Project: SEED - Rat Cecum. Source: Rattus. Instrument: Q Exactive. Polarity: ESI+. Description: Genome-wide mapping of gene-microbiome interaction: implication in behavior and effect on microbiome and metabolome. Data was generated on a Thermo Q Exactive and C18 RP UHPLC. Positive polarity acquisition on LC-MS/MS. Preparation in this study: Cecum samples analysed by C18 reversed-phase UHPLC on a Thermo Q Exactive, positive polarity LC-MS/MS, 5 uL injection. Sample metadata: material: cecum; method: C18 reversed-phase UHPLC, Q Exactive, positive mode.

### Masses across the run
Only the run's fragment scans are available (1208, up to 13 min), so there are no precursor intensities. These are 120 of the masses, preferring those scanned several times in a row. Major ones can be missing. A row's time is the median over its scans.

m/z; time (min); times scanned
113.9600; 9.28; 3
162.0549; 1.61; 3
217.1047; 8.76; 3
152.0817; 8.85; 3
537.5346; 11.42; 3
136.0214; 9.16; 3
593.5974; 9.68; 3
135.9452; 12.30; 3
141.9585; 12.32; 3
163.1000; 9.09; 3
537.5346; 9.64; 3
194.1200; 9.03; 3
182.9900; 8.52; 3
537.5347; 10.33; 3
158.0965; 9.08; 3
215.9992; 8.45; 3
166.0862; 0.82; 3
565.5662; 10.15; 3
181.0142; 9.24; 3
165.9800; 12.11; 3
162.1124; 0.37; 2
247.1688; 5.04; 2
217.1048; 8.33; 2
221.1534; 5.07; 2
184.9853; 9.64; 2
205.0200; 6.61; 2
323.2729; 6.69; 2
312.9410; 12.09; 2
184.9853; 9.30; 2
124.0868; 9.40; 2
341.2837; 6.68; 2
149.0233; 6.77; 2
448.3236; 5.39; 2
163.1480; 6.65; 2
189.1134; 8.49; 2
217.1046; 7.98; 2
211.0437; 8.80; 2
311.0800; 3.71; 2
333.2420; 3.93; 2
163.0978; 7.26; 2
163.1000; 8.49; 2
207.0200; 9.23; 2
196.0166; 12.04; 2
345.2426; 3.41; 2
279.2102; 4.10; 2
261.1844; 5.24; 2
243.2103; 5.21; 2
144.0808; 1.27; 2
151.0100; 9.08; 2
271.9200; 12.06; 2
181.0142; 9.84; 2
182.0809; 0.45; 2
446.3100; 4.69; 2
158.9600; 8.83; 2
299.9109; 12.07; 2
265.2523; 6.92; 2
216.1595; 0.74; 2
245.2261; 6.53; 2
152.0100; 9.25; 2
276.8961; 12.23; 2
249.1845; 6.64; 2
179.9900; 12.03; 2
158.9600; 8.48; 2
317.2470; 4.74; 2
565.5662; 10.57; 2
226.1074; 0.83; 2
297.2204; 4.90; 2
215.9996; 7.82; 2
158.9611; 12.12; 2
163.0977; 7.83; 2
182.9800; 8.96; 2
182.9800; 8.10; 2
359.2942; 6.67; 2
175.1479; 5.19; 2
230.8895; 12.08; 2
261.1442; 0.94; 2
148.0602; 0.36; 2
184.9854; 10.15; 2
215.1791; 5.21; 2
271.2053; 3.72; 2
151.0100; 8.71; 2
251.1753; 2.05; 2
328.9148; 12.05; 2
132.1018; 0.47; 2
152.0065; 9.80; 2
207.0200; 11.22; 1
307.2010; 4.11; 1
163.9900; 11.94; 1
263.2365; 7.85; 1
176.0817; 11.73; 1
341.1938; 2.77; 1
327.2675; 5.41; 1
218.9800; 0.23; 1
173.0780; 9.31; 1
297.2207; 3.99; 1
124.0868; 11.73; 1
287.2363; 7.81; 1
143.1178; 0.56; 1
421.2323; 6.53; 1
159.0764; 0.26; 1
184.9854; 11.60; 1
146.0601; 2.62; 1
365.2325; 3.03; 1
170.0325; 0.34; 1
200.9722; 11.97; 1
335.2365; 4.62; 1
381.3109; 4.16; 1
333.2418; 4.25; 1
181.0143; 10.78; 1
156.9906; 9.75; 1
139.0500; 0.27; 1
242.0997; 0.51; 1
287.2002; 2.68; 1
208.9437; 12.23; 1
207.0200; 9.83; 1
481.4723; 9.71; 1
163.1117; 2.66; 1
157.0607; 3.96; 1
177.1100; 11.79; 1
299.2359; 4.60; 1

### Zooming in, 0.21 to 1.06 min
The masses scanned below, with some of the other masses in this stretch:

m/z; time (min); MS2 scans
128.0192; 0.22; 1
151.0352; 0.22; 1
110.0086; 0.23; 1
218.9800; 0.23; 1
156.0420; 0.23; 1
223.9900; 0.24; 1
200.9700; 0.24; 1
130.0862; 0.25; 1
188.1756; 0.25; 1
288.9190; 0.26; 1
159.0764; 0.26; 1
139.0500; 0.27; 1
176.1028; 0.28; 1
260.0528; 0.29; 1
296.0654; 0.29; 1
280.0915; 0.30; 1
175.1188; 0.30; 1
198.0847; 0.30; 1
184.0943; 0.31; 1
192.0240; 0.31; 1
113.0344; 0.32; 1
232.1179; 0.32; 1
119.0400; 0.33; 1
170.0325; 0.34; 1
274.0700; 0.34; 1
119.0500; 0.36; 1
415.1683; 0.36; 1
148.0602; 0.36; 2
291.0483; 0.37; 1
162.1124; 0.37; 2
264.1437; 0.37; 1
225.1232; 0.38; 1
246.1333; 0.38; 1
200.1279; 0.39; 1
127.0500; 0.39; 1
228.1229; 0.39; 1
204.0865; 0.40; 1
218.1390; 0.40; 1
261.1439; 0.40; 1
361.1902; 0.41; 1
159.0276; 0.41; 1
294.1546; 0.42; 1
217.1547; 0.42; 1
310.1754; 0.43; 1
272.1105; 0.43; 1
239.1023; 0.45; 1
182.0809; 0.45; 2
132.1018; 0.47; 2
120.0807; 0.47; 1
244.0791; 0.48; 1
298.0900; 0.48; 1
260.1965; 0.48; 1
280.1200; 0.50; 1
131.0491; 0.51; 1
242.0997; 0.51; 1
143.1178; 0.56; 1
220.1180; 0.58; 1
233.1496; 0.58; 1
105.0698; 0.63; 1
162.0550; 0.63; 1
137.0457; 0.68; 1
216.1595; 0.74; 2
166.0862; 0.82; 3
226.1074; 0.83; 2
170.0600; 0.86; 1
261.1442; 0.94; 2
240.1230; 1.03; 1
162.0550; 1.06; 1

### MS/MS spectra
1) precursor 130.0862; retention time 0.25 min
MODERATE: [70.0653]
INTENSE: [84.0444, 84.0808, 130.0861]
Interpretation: The ion is C6H12NO2+. (p = 1.00). Class: Carboxylic acids and derivatives.
Peak formulas, by exact mass: m/z 70.0653 C4H8N+ loss of C2H4O2; m/z 84.0444 C4H6NO+ loss of C2H6O; m/z 84.0808 C5H10N+ loss of CH2O2; m/z 130.0861 C6H12NO2+ precursor

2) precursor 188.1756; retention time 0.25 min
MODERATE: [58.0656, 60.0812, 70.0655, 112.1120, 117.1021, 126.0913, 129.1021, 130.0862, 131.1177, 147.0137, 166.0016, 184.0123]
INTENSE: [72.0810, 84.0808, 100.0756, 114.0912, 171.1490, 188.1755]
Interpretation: [M+H]+ of N1-Acetylspermidine (C9H21N3O); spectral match. CC(=O)NCCCNCCCCN.
Peak formulas, by exact mass: m/z 58.0656 C3H8N+; m/z 60.0812 C3H10N+; m/z 70.0655 C4H8N+; m/z 72.0810 C4H10N+; m/z 84.0808 C5H10N+; m/z 100.0756 C5H10NO+ loss of C4H12N2; m/z 112.1120 C7H14N+ loss of C2H8N2O; m/z 114.0912 C6H12NO+ loss of C3H10N2; m/z 117.1021 C5H13N2O+ loss of C4H9N; m/z 129.1021 C6H13N2O+ loss of C3H9N; m/z 131.1177 C6H15N2O+ loss of C3H7N; m/z 171.1490 C9H19N2O+ loss of NH3; m/z 188.1755 C9H22N3O+ precursor

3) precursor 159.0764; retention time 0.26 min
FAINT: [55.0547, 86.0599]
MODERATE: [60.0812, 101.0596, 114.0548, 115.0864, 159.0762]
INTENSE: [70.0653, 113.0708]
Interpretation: The ion is C6H11N2O3+. (p = 1.00). Class: Carboxylic acids and derivatives.
Peak formulas, by exact mass: m/z 55.0547 C4H7+; m/z 60.0812 C3H10N+ loss of C3HNO3; m/z 70.0653 C4H8N+ loss of C2H3NO3; m/z 86.0599 C4H8NO+ loss of C2H3NO2; m/z 101.0596 C5H9O2+ loss of CH2N2O; m/z 113.0708 C5H9N2O+ loss of CH2O2; m/z 114.0548 C5H8NO2+ loss of CH3NO; m/z 115.0864 C5H11N2O+ loss of CO2; m/z 159.0762 C6H11N2O3+ precursor

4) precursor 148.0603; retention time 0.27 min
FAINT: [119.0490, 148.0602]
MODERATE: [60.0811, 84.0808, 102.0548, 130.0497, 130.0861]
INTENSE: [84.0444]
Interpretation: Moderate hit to glutamic acid, NC(CCC(=O)O)C(=O)O; C5H9NO4 as [M+H]+. The formula is firmer than the structure. Class: Carboxylic acids and derivatives.
Peak formulas, by exact mass: m/z 84.0444 C4H6NO+ loss of CH2O2 + H2O; m/z 102.0548 C4H8NO2+ loss of CH2O2; m/z 130.0497 C5H8NO3+ loss of H2O; m/z 148.0602 C5H10NO4+ precursor

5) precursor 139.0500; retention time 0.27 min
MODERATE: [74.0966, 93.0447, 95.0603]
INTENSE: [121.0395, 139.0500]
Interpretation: Urocanic acid, C6H6N2O2, [M+H]+, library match (level 2). SMILES O=C(O)C=Cc1c[nH]cn1. Belongs to Organoheterocyclic compounds > Azoles.
Peak formulas, by exact mass: m/z 93.0447 C5H5N2+ loss of CH2O2; m/z 95.0603 C5H7N2+ loss of CO2; m/z 121.0395 C6H5N2O+ loss of H2O; m/z 139.0500 C6H7N2O2+ precursor

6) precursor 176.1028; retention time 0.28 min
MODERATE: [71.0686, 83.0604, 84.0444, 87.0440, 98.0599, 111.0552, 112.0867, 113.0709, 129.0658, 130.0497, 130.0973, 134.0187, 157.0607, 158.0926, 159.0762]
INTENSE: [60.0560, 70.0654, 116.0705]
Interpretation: Ion C6H14N3O3+, likely [M+H]+ of C6H13N3O3; structure open. (p = 0.75).
Structure candidates for C6H13N3O3 [M+H]+, most likely first: Citrulline, NC(=O)NCCCC(N)C(=O)O 49%; 5-Guanidino-2-hydroxypentanoic acid, N=C(N)NCCCC(O)C(=O)O 6%; none of these 45%
Peak formulas, by exact mass: m/z 70.0654 C4H8N+; m/z 83.0604 C4H7N2+ loss of C2H7NO3; m/z 84.0444 C4H6NO+ loss of C2H8N2O2; m/z 87.0440 C4H7O2+ loss of C2H7N3O; m/z 98.0599 C5H8NO+ loss of CH6N2O2; m/z 111.0552 C5H7N2O+; m/z 112.0867 C5H10N3+ loss of CH2O2 + H2O; m/z 113.0709 C5H9N2O+ loss of CH5NO2; m/z 116.0705 C5H10NO2+ loss of CH4N2O; m/z 129.0658 C5H9N2O2+ loss of CH5NO; m/z 130.0497 C5H8NO3+ loss of CH6N2; m/z 130.0973 C5H12N3O+ loss of CH2O2; m/z 158.0926 C6H12N3O2+ loss of H2O; m/z 159.0762 C6H11N2O3+ loss of NH3

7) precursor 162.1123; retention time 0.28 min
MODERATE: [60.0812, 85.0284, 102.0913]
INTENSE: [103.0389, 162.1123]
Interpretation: The ion is C7H16NO3+. (p = 1.00).
Peak formulas, by exact mass: m/z 60.0812 C3H10N+; m/z 85.0284 C4H5O2+; m/z 102.0913 C5H12NO+ loss of C2H4O2; m/z 103.0389 C4H7O3+ loss of C3H9N; m/z 162.1123 C7H16NO3+ precursor

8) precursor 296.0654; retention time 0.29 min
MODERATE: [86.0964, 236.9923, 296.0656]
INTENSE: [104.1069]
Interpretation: Glycero-3-phosphocholine, C[N+](C)(C)CCOP(=O)([O-])OCC(O)CO; C8H20NO6P, [M+K]+. No standard was run. (p = 0.95).
Structure candidates for C8H20NO6P [M+K]+, most likely first: Glycero-3-phosphocholine, C[N+](C)(C)CCOP(=O)([O-])OCC(O)CO 95%; none of these 5%
Peak formulas, by exact mass: m/z 86.0964 C5H12N+; m/z 104.1069 C5H14NO+ choline; m/z 236.9923 C5H11KO6P+ loss of C3H9N; m/z 296.0656 C8H20KNO6P+ precursor

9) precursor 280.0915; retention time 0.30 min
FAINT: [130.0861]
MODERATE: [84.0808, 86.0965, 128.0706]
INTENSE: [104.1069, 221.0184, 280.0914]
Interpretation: Appears at about the same time as scan 8, and together they fit one molecule, C8H20NO6P, as [M+K]+ there and [M+Na]+ here. Glycero-3-phosphocholine, C[N+](C)(C)CCOP(=O)([O-])OCC(O)CO; C8H20NO6P, [M+Na]+. No standard was run. (p = 0.97). Class: Glycerophospholipids.
Structure candidates for C8H20NO6P [M+Na]+, most likely first: Glycero-3-phosphocholine, C[N+](C)(C)CCOP(=O)([O-])OCC(O)CO 97%; none of these 3%
Peak formulas, by exact mass: m/z 84.0808 C5H10N+; m/z 86.0965 C5H12N+; m/z 104.1069 C5H14NO+ choline; m/z 128.0706 C6H10NO2+; m/z 130.0861 C6H12NO2+; m/z 221.0184 C5H11NaO6P+ loss of C3H9N; m/z 280.0914 C8H20NNaO6P+ precursor

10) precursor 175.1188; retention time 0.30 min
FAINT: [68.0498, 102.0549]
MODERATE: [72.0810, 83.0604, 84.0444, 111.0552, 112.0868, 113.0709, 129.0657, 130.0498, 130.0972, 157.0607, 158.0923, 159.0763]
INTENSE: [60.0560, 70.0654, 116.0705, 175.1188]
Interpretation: Formula C6H14N4O2, ion [M+H]+. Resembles Arginine (N=C(N)NCCCC(N)C(=O)O) but not peak for peak; possibly an isomer. Class: Organic acids and derivatives / Carboxylic acids and derivatives.
Peak formulas, by exact mass: m/z 70.0654 C4H8N+; m/z 72.0810 C4H10N+; m/z 112.0868 C5H10N3+ loss of CH5NO2; m/z 113.0709 C5H9N2O+ loss of CH6N2O; m/z 116.0705 C5H10NO2+ loss of CH5N3; m/z 130.0972 C5H12N3O+ loss of CH3NO; m/z 158.0923 C6H12N3O2+ loss of NH3; m/z 175.1188 C6H15N4O2+ precursor

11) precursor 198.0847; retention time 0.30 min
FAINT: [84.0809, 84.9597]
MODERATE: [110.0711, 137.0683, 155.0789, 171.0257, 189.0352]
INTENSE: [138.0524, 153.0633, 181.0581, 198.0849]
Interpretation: Appears at about the same time as scan 6, and together they fit one molecule, C6H13N3O3, as [M+H]+ there and [M+Na]+ here. Neutral formula C6H13N3O3 ([M+Na]+); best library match Citrulline, SMILES NC(=O)NCCCC(N)C(=O)O.
Peak formulas, by exact mass: m/z 137.0683 C5H10N2NaO+ loss of CH3NO2; m/z 138.0524 C5H9NNaO2+ loss of CH4N2O; m/z 153.0633 C5H10N2NaO2+ loss of CH3NO; m/z 155.0789 C5H12N2NaO2+ loss of HNCO; m/z 181.0581 C6H10N2NaO3+ loss of NH3; m/z 198.0849 C6H13N3NaO3+ precursor

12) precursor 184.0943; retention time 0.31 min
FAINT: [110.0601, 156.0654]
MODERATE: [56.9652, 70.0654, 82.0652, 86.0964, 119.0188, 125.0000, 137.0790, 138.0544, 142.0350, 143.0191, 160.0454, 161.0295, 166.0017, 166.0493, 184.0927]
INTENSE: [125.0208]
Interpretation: Tentatively Carnitine, C[N+](C)(C)CC(O)CC(=O)O (C7H15NO3, [M+Na]+). (p = 0.66).
Structure candidates for C7H16NO3 [M+Na]+, most likely first: Carnitine, C[N+](C)(C)CC(O)CC(=O)O 66%; none of these 34%
Peak formulas, by exact mass: m/z 70.0654 C4H8N+; m/z 82.0652 C5H8N+; m/z 86.0964 C5H12N+ loss of C2H3NaO3; m/z 110.0601 C6H8NO+; m/z 125.0208 C4H6NaO3+ loss of C3H9N; m/z 184.0927 C7H15NNaO3+ precursor

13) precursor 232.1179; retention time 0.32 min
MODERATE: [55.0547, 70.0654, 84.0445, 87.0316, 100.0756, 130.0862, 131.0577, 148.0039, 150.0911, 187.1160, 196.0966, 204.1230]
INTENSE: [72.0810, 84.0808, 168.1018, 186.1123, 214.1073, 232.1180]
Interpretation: The ion is C10H18NO5+. (p = 0.99). Class: Carboxylic acids and derivatives.
Structure candidates, most likely first: CC(C)C(NCC(=O)C(O)C(O)CO)C(=O)O as [M+H-H2O]+ 8%; CC(C)C(C(=O)O)N1CC(O)CC1C(=O)O as [M+H]+ 5%; none of these 87%
Peak formulas, by exact mass: m/z 55.0547 C4H7+; m/z 70.0654 C4H8N+; m/z 72.0810 C4H10N+; m/z 84.0445 C4H6NO+; m/z 84.0808 C5H10N+; m/z 100.0756 C5H10NO+; m/z 130.0862 C6H12NO2+; m/z 150.0911 C9H12NO+; m/z 168.1018 C9H14NO2+ loss of CH2O2 + H2O; m/z 186.1123 C9H16NO3+ loss of CH2O2; m/z 196.0966 C10H14NO3+ loss of 2 H2O; m/z 204.1230 C9H18NO4+ loss of CO; m/z 214.1073 C10H16NO4+ loss of H2O; m/z 232.1180 C10H18NO5+ precursor

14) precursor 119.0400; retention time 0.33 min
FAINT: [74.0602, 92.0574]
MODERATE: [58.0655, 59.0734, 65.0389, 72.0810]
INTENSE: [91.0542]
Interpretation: Low-mass fragments fit 58.0655 C3H8N+. No confident formula. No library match.

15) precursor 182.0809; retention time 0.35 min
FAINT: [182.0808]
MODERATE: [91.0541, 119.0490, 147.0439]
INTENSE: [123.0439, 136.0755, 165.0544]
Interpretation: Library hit: Tyrosine; C9H11NO3; [M+H]+; NC(Cc1ccc(O)cc1)C(=O)O. (Organic acids and derivatives > Carboxylic acids and derivatives).
Peak formulas, by exact mass: m/z 91.0541 C7H7+ loss of C2H5NO3; m/z 119.0490 C8H7O+ loss of CH5NO2; m/z 123.0439 C7H7O2+ loss of C2H5NO; m/z 136.0755 C8H10NO+ loss of CH2O2; m/z 147.0439 C9H7O2+ loss of H2O + NH3; m/z 165.0544 C9H9O3+ loss of NH3; m/z 182.0808 C9H12NO3+ precursor

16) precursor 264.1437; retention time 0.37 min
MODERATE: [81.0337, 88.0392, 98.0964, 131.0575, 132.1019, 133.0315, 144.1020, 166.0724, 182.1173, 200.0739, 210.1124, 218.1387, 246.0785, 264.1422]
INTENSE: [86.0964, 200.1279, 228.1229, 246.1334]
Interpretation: Ion C11H22NO6+, likely [M+H]+ of C11H21NO6; structure open. (p = 0.97). Class: Carboxylic acids and derivatives.
Structure candidates for C11H21NO6 [M+H]+, most likely first: CC(C)CC(NCC(=O)C(O)C(O)CO)C(=O)O 19%; CC(C)CC(NCC1(O)OCC(O)C1O)C(=O)O (in silico) 6%; none of these 75%
Peak formulas, by exact mass: m/z 81.0337 C5H5O+; m/z 86.0964 C5H12N+; m/z 88.0392 C3H6NO2+; m/z 98.0964 C6H12N+; m/z 132.1019 C6H14NO2+; m/z 144.1020 C7H14NO2+; m/z 182.1173 C10H16NO2+; m/z 200.1279 C10H18NO3+ loss of CH2O2 + H2O; m/z 210.1124 C11H16NO3+ loss of 3 H2O; m/z 218.1387 C10H20NO4+ loss of CH2O2; m/z 228.1229 C11H18NO4+ loss of 2 H2O; m/z 246.1334 C11H20NO5+ loss of H2O; m/z 264.1422 C11H22NO6+ precursor

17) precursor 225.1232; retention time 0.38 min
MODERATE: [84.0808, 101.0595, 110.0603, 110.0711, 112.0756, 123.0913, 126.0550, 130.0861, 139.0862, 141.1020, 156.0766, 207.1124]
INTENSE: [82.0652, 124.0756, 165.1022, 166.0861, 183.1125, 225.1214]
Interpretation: The ion is C11H17N2O3+. (p = 0.95).
Peak formulas, by exact mass: m/z 82.0652 C5H8N+; m/z 84.0808 C5H10N+; m/z 101.0595 C5H9O2+; m/z 110.0603 C6H8NO+; m/z 112.0756 C6H10NO+; m/z 123.0913 C7H11N2+; m/z 124.0756 C7H10NO+; m/z 126.0550 C6H8NO2+ loss of C5H9NO; m/z 130.0861 C6H12NO2+ loss of C5H5NO; m/z 139.0862 C7H11N2O+ loss of C4H6O2; m/z 141.1020 C7H13N2O+ loss of C4H4O2; m/z 165.1022 C9H13N2O+ loss of C2H4O2; m/z 166.0861 C9H12NO2+ loss of C2H5NO; m/z 183.1125 C9H15N2O2+ loss of C2H2O; m/z 207.1124 C11H15N2O2+ loss of H2O; m/z 225.1214 C11H17N2O3+ precursor

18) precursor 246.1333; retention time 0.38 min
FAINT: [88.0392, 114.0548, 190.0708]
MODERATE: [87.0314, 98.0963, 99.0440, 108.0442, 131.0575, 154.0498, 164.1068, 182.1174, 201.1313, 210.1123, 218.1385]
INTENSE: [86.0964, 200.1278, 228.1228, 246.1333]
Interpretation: Appears at about the same time as scan 16, and together they fit one molecule, C11H21NO6, as [M+H]+ there and [M+H-H2O]+ here. That would make the ion C11H20NO5+.
Peak formulas, by exact mass: m/z 86.0964 C5H12N+; m/z 88.0392 C3H6NO2+; m/z 98.0963 C6H12N+; m/z 99.0440 C5H7O2+; m/z 108.0442 C6H6NO+; m/z 114.0548 C5H8NO2+; m/z 164.1068 C10H14NO+; m/z 182.1174 C10H16NO2+ loss of CH2O2 + H2O; m/z 190.0708 C7H12NO5+ loss of C4H8; m/z 200.1278 C10H18NO3+ loss of CH2O2; m/z 210.1123 C11H16NO3+ loss of 2 H2O; m/z 218.1385 C10H20NO4+ loss of CO; m/z 228.1228 C11H18NO4+ loss of H2O; m/z 246.1333 C11H20NO5+ precursor

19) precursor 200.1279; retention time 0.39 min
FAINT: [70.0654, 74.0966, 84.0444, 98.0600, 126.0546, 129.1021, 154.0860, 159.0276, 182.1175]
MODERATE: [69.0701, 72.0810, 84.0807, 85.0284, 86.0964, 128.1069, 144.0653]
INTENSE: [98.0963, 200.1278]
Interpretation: The ion is C10H18NO3+. (p = 1.00).
Peak formulas, by exact mass: m/z 69.0701 C5H9+; m/z 70.0654 C4H8N+; m/z 72.0810 C4H10N+; m/z 74.0966 C4H12N+; m/z 84.0444 C4H6NO+; m/z 84.0807 C5H10N+; m/z 85.0284 C4H5O2+; m/z 86.0964 C5H12N+; m/z 98.0600 C5H8NO+; m/z 98.0963 C6H12N+; m/z 126.0546 C6H8NO2+ loss of C4H10O; m/z 128.1069 C7H14NO+ loss of C3H4O2; m/z 144.0653 C6H10NO3+ loss of C4H8; m/z 154.0860 C8H12NO2+ loss of C2H6O; m/z 182.1175 C10H16NO2+ loss of H2O; m/z 200.1278 C10H18NO3+ precursor

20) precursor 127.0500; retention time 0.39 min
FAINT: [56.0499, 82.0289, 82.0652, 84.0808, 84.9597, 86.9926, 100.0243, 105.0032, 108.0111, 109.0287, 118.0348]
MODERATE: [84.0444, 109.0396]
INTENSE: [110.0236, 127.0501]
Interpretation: [M+H]+, C5H6N2O2, Cc1c[nH]c(=O)[nH]c1=O, Thymine [level 2]. Class: Organoheterocyclic compounds > Diazines.
Peak formulas, by exact mass: m/z 56.0499 C3H6N+ loss of C2HNO2; m/z 82.0289 C4H4NO+ loss of CH3NO; m/z 84.0444 C4H6NO+ loss of HNCO; m/z 109.0396 C5H5N2O+ loss of H2O; m/z 110.0236 C5H4NO2+ loss of NH3; m/z 127.0501 C5H7N2O2+ precursor

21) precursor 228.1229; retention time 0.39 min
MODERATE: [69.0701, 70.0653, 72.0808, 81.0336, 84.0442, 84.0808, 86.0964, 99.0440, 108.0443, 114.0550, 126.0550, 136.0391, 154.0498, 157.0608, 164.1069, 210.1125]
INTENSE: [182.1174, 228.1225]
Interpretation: Appears at about the same time as scan 16, and together they fit one molecule, C11H21NO6, as [M+H]+ there and [M+H-2H2O]+ here. That would make the ion C11H18NO4+.
Peak formulas, by exact mass: m/z 69.0701 C5H9+; m/z 70.0653 C4H8N+; m/z 72.0808 C4H10N+; m/z 81.0336 C5H5O+; m/z 84.0442 C4H6NO+; m/z 84.0808 C5H10N+; m/z 86.0964 C5H12N+; m/z 99.0440 C5H7O2+; m/z 108.0443 C6H6NO+; m/z 114.0550 C5H8NO2+; m/z 126.0550 C6H8NO2+; m/z 154.0498 C7H8NO3+ loss of C4H10O; m/z 164.1069 C10H14NO+ loss of CH2O2 + H2O; m/z 182.1174 C10H16NO2+ loss of CH2O2; m/z 210.1125 C11H16NO3+ loss of H2O; m/z 228.1225 C11H18NO4+ precursor

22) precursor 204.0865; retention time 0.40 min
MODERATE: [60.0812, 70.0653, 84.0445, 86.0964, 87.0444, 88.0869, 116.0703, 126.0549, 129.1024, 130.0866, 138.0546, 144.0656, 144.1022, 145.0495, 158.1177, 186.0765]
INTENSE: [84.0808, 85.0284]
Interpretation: The ion is C8H14NO5+. (p = 0.99).
Peak formulas, by exact mass: m/z 60.0812 C3H10N+; m/z 70.0653 C4H8N+; m/z 84.0445 C4H6NO+; m/z 84.0808 C5H10N+; m/z 85.0284 C4H5O2+; m/z 86.0964 C5H12N+; m/z 87.0444 C4H7O2+; m/z 116.0703 C5H10NO2+ loss of C3H4O3; m/z 126.0549 C6H8NO2+ loss of C2H6O3; m/z 130.0866 C6H12NO2+ loss of C2H2O3; m/z 138.0546 C7H8NO2+; m/z 144.0656 C6H10NO3+ loss of C2H4O2; m/z 145.0495 C6H9O4+ loss of C2H5NO; m/z 186.0765 C8H12NO4+ loss of H2O

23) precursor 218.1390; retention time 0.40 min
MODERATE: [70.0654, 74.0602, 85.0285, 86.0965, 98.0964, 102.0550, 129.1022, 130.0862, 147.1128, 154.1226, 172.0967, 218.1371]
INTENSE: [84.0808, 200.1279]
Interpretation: The ion is C10H20NO4+. (p = 1.00).
Peak formulas, by exact mass: m/z 70.0654 C4H8N+; m/z 74.0602 C3H8NO+; m/z 84.0808 C5H10N+; m/z 85.0285 C4H5O2+; m/z 86.0965 C5H12N+; m/z 98.0964 C6H12N+; m/z 102.0550 C4H8NO2+; m/z 130.0862 C6H12NO2+ loss of C4H8O2; m/z 154.1226 C9H16NO+ loss of CH2O2 + H2O; m/z 172.0967 C8H14NO3+ loss of C2H6O; m/z 200.1279 C10H18NO3+ loss of H2O; m/z 218.1371 C10H20NO4+ precursor

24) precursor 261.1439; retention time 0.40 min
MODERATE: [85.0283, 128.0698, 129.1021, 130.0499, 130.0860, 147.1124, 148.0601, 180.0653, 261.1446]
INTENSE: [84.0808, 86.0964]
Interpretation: [M+H]+ of C11H20N2O5. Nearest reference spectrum Leu-Glu, CC(C)CC(N)C(=O)NC(CCC(=O)O)C(=O)O; the fit is partial, so an isomer is as likely.
Peak formulas, by exact mass: m/z 84.0808 C5H10N+; m/z 85.0283 C4H5O2+; m/z 86.0964 C5H12N+; m/z 129.1021 C6H13N2O+; m/z 130.0499 C5H8NO3+; m/z 130.0860 C6H12NO2+; m/z 147.1124 C6H15N2O2+; m/z 148.0601 C5H10NO4+; m/z 261.1446 C11H21N2O5+ precursor

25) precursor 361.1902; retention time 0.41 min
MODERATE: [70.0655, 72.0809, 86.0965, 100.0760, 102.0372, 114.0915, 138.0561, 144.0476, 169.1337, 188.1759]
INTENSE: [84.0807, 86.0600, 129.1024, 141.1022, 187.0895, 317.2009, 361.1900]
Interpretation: Mass differences fit CO2 to 317.2009. Low-mass fragments fit 169.1337 C9H17N2O+, 141.1022 C7H13N2O+, 129.1024 C6H13N2O+, 114.0915 C6H12NO+, 100.0760 C5H10NO+, 86.0965 C5H12N+, 86.0600 C4H8NO+, 84.0807 C5H10N+, 72.0809 C4H10N+, 70.0655 C4H8N+. Ranked ion formulas (unconfirmed): C15H29N4O4S+, score 0.14. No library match.

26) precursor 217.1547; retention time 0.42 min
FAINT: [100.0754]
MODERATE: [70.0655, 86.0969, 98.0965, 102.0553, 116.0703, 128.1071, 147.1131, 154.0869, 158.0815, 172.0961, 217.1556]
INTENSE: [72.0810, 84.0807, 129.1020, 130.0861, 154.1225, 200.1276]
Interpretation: Tentatively Lys-C4:0, CCCC(=O)NC(CCCCN)C(=O)O (C10H20N2O3, [M+H]+). (p = 0.55). Class: Carboxylic acids and derivatives.
Structure candidates for C10H20N2O3 [M+H]+, most likely first: Lys-C4:0, CCCC(=O)NC(CCCCN)C(=O)O 55%; C4:0 N-Acyl Lysine, CCCC(=O)NCCCCC(N)C(=O)O 4%; none of these 41%
Peak formulas, by exact mass: m/z 70.0655 C4H8N+; m/z 72.0810 C4H10N+; m/z 84.0807 C5H10N+; m/z 86.0969 C5H12N+; m/z 98.0965 C6H12N+; m/z 100.0754 C5H10NO+; m/z 102.0553 C4H8NO2+; m/z 116.0703 C5H10NO2+; m/z 128.1071 C7H14NO+ loss of C3H7NO2; m/z 129.1020 C6H13N2O+ loss of C4H8O2; m/z 130.0861 C6H12NO2+ loss of C4H9NO; m/z 147.1131 C6H15N2O2+ loss of C4H6O; m/z 154.0869 C8H12NO2+; m/z 154.1225 C9H16NO+ loss of CH5NO2; m/z 158.0815 C7H12NO3+ loss of C3H9N; m/z 172.0961 C8H14NO3+ loss of C2H7N; m/z 200.1276 C10H18NO3+ loss of NH3; m/z 217.1556 C10H21N2O3+ precursor

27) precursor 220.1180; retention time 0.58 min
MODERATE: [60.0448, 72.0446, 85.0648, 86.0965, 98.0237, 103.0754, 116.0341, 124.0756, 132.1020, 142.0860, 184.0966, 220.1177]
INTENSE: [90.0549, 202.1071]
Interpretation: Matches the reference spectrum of pantothenic acid. Formula C9H17NO5, ion [M+H]+, structure OC(=O)CCNC(=O)C(O)C(C)(C)CO.
Peak formulas, by exact mass: m/z 72.0446 C3H6NO+; m/z 85.0648 C5H9O+; m/z 86.0965 C5H12N+; m/z 90.0549 C3H8NO2+; m/z 98.0237 C4H4NO2+; m/z 103.0754 C5H11O2+; m/z 116.0341 C4H6NO3+; m/z 124.0756 C7H10NO+; m/z 142.0860 C7H12NO2+ loss of C2H6O3; m/z 184.0966 C9H14NO3+ loss of 2 H2O; m/z 202.1071 C9H16NO4+ loss of H2O; m/z 220.1177 C9H18NO5+ precursor

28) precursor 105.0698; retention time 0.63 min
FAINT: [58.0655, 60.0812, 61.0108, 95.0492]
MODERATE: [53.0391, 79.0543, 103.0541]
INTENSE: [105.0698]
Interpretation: The ion is C8H9+. (p = 1.00).
Peak formulas, by exact mass: m/z 53.0391 C4H5+ loss of C4H4; m/z 79.0543 C6H7+ loss of C2H2; m/z 105.0698 C8H9+ precursor

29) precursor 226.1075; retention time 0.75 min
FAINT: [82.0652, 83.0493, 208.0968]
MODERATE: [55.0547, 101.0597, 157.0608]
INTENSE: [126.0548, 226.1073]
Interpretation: Tentative composition C11H16NO4+. (p = 0.63).
Structure candidates for C11H15NO4 [M+H]+, most likely first: 5-(3-hydroxy-2-methyl-4-oxo-1-pyridinyl)pentanoic acid, Cc1c(O)c(=O)ccn1CCCCC(=O)O 35%; none of these 65%
Peak formulas, by exact mass: m/z 55.0547 C4H7+; m/z 82.0652 C5H8N+; m/z 83.0493 C5H7O+; m/z 101.0597 C5H9O2+; m/z 126.0548 C6H8NO2+; m/z 208.0968 C11H14NO3+ loss of H2O; m/z 226.1073 C11H16NO4+ precursor

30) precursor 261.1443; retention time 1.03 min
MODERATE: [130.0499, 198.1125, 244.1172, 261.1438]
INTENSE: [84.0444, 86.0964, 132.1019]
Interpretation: Putatively gamma-Glutamylleucine (C11H20N2O5, [M+H]+): CC(C)CC(NC(=O)CCC(N)C(=O)O)C(=O)O A positional isomer or stereoisomer could give the same spectrum.
Peak formulas, by exact mass: m/z 84.0444 C4H6NO+; m/z 86.0964 C5H12N+; m/z 130.0499 C5H8NO3+; m/z 132.1019 C6H14NO2+; m/z 198.1125 C10H16NO3+ loss of CH5NO2; m/z 244.1172 C11H18NO5+ loss of NH3; m/z 261.1438 C11H21N2O5+ precursor

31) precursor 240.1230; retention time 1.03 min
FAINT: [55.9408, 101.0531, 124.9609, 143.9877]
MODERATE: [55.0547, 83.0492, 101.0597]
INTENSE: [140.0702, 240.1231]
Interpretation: The ion is C12H18NO4+. (p = 0.99).
Structure candidates for C12H17NO4 [M+H]+, most likely first: CCc1c(O)c(=O)ccn1CCCCC(=O)O (in silico) 17%; none of these 83%
Peak formulas, by exact mass: m/z 55.0547 C4H7+; m/z 83.0492 C5H7O+; m/z 101.0597 C5H9O2+; m/z 140.0702 C7H10NO2+; m/z 240.1231 C12H18NO4+ precursor

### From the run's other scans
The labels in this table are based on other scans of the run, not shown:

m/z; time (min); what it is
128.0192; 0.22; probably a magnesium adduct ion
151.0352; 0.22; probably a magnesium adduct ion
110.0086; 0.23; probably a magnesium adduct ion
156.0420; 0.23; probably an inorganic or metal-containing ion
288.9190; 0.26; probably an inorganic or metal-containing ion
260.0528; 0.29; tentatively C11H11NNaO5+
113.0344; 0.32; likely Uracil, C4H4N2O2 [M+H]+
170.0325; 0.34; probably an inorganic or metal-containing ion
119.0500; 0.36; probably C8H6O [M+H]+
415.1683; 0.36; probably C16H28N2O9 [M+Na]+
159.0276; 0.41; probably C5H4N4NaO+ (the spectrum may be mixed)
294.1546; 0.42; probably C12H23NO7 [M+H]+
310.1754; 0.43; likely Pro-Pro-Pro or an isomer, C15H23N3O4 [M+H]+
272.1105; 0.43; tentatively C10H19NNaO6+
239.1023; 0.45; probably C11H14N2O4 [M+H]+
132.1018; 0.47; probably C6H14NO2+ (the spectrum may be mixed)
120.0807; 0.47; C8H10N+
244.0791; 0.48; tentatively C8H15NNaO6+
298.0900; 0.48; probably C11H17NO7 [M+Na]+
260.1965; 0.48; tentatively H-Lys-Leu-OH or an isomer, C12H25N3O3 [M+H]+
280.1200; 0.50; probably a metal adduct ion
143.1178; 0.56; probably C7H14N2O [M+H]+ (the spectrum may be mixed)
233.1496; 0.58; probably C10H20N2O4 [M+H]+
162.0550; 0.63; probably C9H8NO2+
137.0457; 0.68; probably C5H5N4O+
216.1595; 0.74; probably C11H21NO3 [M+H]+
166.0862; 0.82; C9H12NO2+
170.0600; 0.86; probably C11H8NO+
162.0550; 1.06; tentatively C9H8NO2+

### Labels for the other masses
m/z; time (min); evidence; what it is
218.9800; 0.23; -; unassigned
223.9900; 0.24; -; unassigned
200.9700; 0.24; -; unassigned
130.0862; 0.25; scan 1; C6H12NO2+
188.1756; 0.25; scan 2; putatively N1-Acetylspermidine, C9H21N3O [M+H]+
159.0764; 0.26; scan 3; C6H11N2O3+
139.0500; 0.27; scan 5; putatively Urocanic acid, C6H6N2O2 [M+H]+
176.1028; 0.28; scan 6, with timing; probably [M+H]+ of the molecule that gives 198.0847 (putatively Citrulline)
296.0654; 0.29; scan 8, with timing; probably [M+K]+ of the molecule that gives 280.0915 (Glycero-3-phosphocholine)
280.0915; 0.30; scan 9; Glycero-3-phosphocholine, C8H20NO6P [M+Na]+
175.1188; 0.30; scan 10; tentatively Arginine or an isomer, C6H14N4O2 [M+H]+
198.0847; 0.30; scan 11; putatively Citrulline, C6H13N3O3 [M+Na]+
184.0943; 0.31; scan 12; tentatively Carnitine, C7H15NO3 [M+Na]+
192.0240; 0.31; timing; probably [M+2Na-H]+ of the molecule that gives 148.0602 (tentatively glutamic acid or an isomer)
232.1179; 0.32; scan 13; C10H18NO5+
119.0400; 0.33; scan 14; unassigned
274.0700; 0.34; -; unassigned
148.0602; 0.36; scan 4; tentatively glutamic acid or an isomer, C5H9NO4 [M+H]+
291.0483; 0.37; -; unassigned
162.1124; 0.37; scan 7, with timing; probably [M+H]+ of the molecule that gives 184.0943 (tentatively Carnitine)
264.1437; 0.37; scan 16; probably C11H21NO6 [M+H]+
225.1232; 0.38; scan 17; C11H17N2O3+
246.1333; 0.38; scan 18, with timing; probably [M+H-H2O]+ of the molecule that gives 264.1437 (C11H21NO6)
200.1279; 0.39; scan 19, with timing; probably [M+H-NH3]+ of the molecule that gives 217.1547 (tentatively Lys-C4:0)
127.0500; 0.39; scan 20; putatively Thymine, C5H6N2O2 [M+H]+
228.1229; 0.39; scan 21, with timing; probably [M+H-2H2O]+ of the molecule that gives 264.1437 (C11H21NO6)
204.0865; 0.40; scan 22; C8H14NO5+
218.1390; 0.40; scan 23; C10H20NO4+
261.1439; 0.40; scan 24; tentatively Leu-Glu or an isomer, C11H20N2O5 [M+H]+
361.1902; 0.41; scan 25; unassigned
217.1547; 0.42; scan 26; tentatively Lys-C4:0, C10H20N2O3 [M+H]+
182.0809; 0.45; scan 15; putatively Tyrosine, C9H11NO3 [M+H]+
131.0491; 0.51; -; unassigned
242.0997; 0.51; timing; probably [M+Na]+ of the molecule that gives 220.1180 (putatively pantothenic acid)
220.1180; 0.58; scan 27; putatively pantothenic acid, C9H17NO5 [M+H]+
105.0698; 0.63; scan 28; C8H9+
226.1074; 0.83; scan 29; tentatively C11H16NO4+
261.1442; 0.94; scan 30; putatively gamma-Glutamylleucine or an isomer, C11H20N2O5 [M+H]+
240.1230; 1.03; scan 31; C12H18NO4+

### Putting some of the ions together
- At 0.30 min, 2 masses probably come from one molecule, Glycero-3-phosphocholine (C8H20NO6P): 280.0915 [M+Na]+ and 296.0654 [M+K]+.
- At 0.30 min, 2 masses probably come from one molecule, putatively Citrulline (C6H13N3O3): 198.0847 [M+Na]+ and 176.1028 [M+H]+.
- At 0.31 min, 2 masses probably come from one molecule, tentatively Carnitine (C7H15NO3): 184.0943 [M+Na]+ and 162.1124 [M+H]+.
- At 0.36 min, 2 masses probably come from one molecule, tentatively glutamic acid or an isomer (C5H9NO4): 148.0602 [M+H]+ and 192.0240 [M+2Na-H]+.
- At 0.37 min, 3 masses probably come from one molecule, C11H21NO6: 264.1437 [M+H]+, 246.1333 [M+H-H2O]+ and 228.1229 [M+H-2H2O]+.
- At 0.42 min, 2 masses probably come from one molecule, tentatively Lys-C4:0 (C10H20N2O3): 217.1547 [M+H]+ and 200.1279 [M+H-NH3]+.
- At 0.58 min, 2 masses probably come from one molecule, putatively pantothenic acid (C9H17NO5): 220.1180 [M+H]+ and 242.0997 [M+Na]+.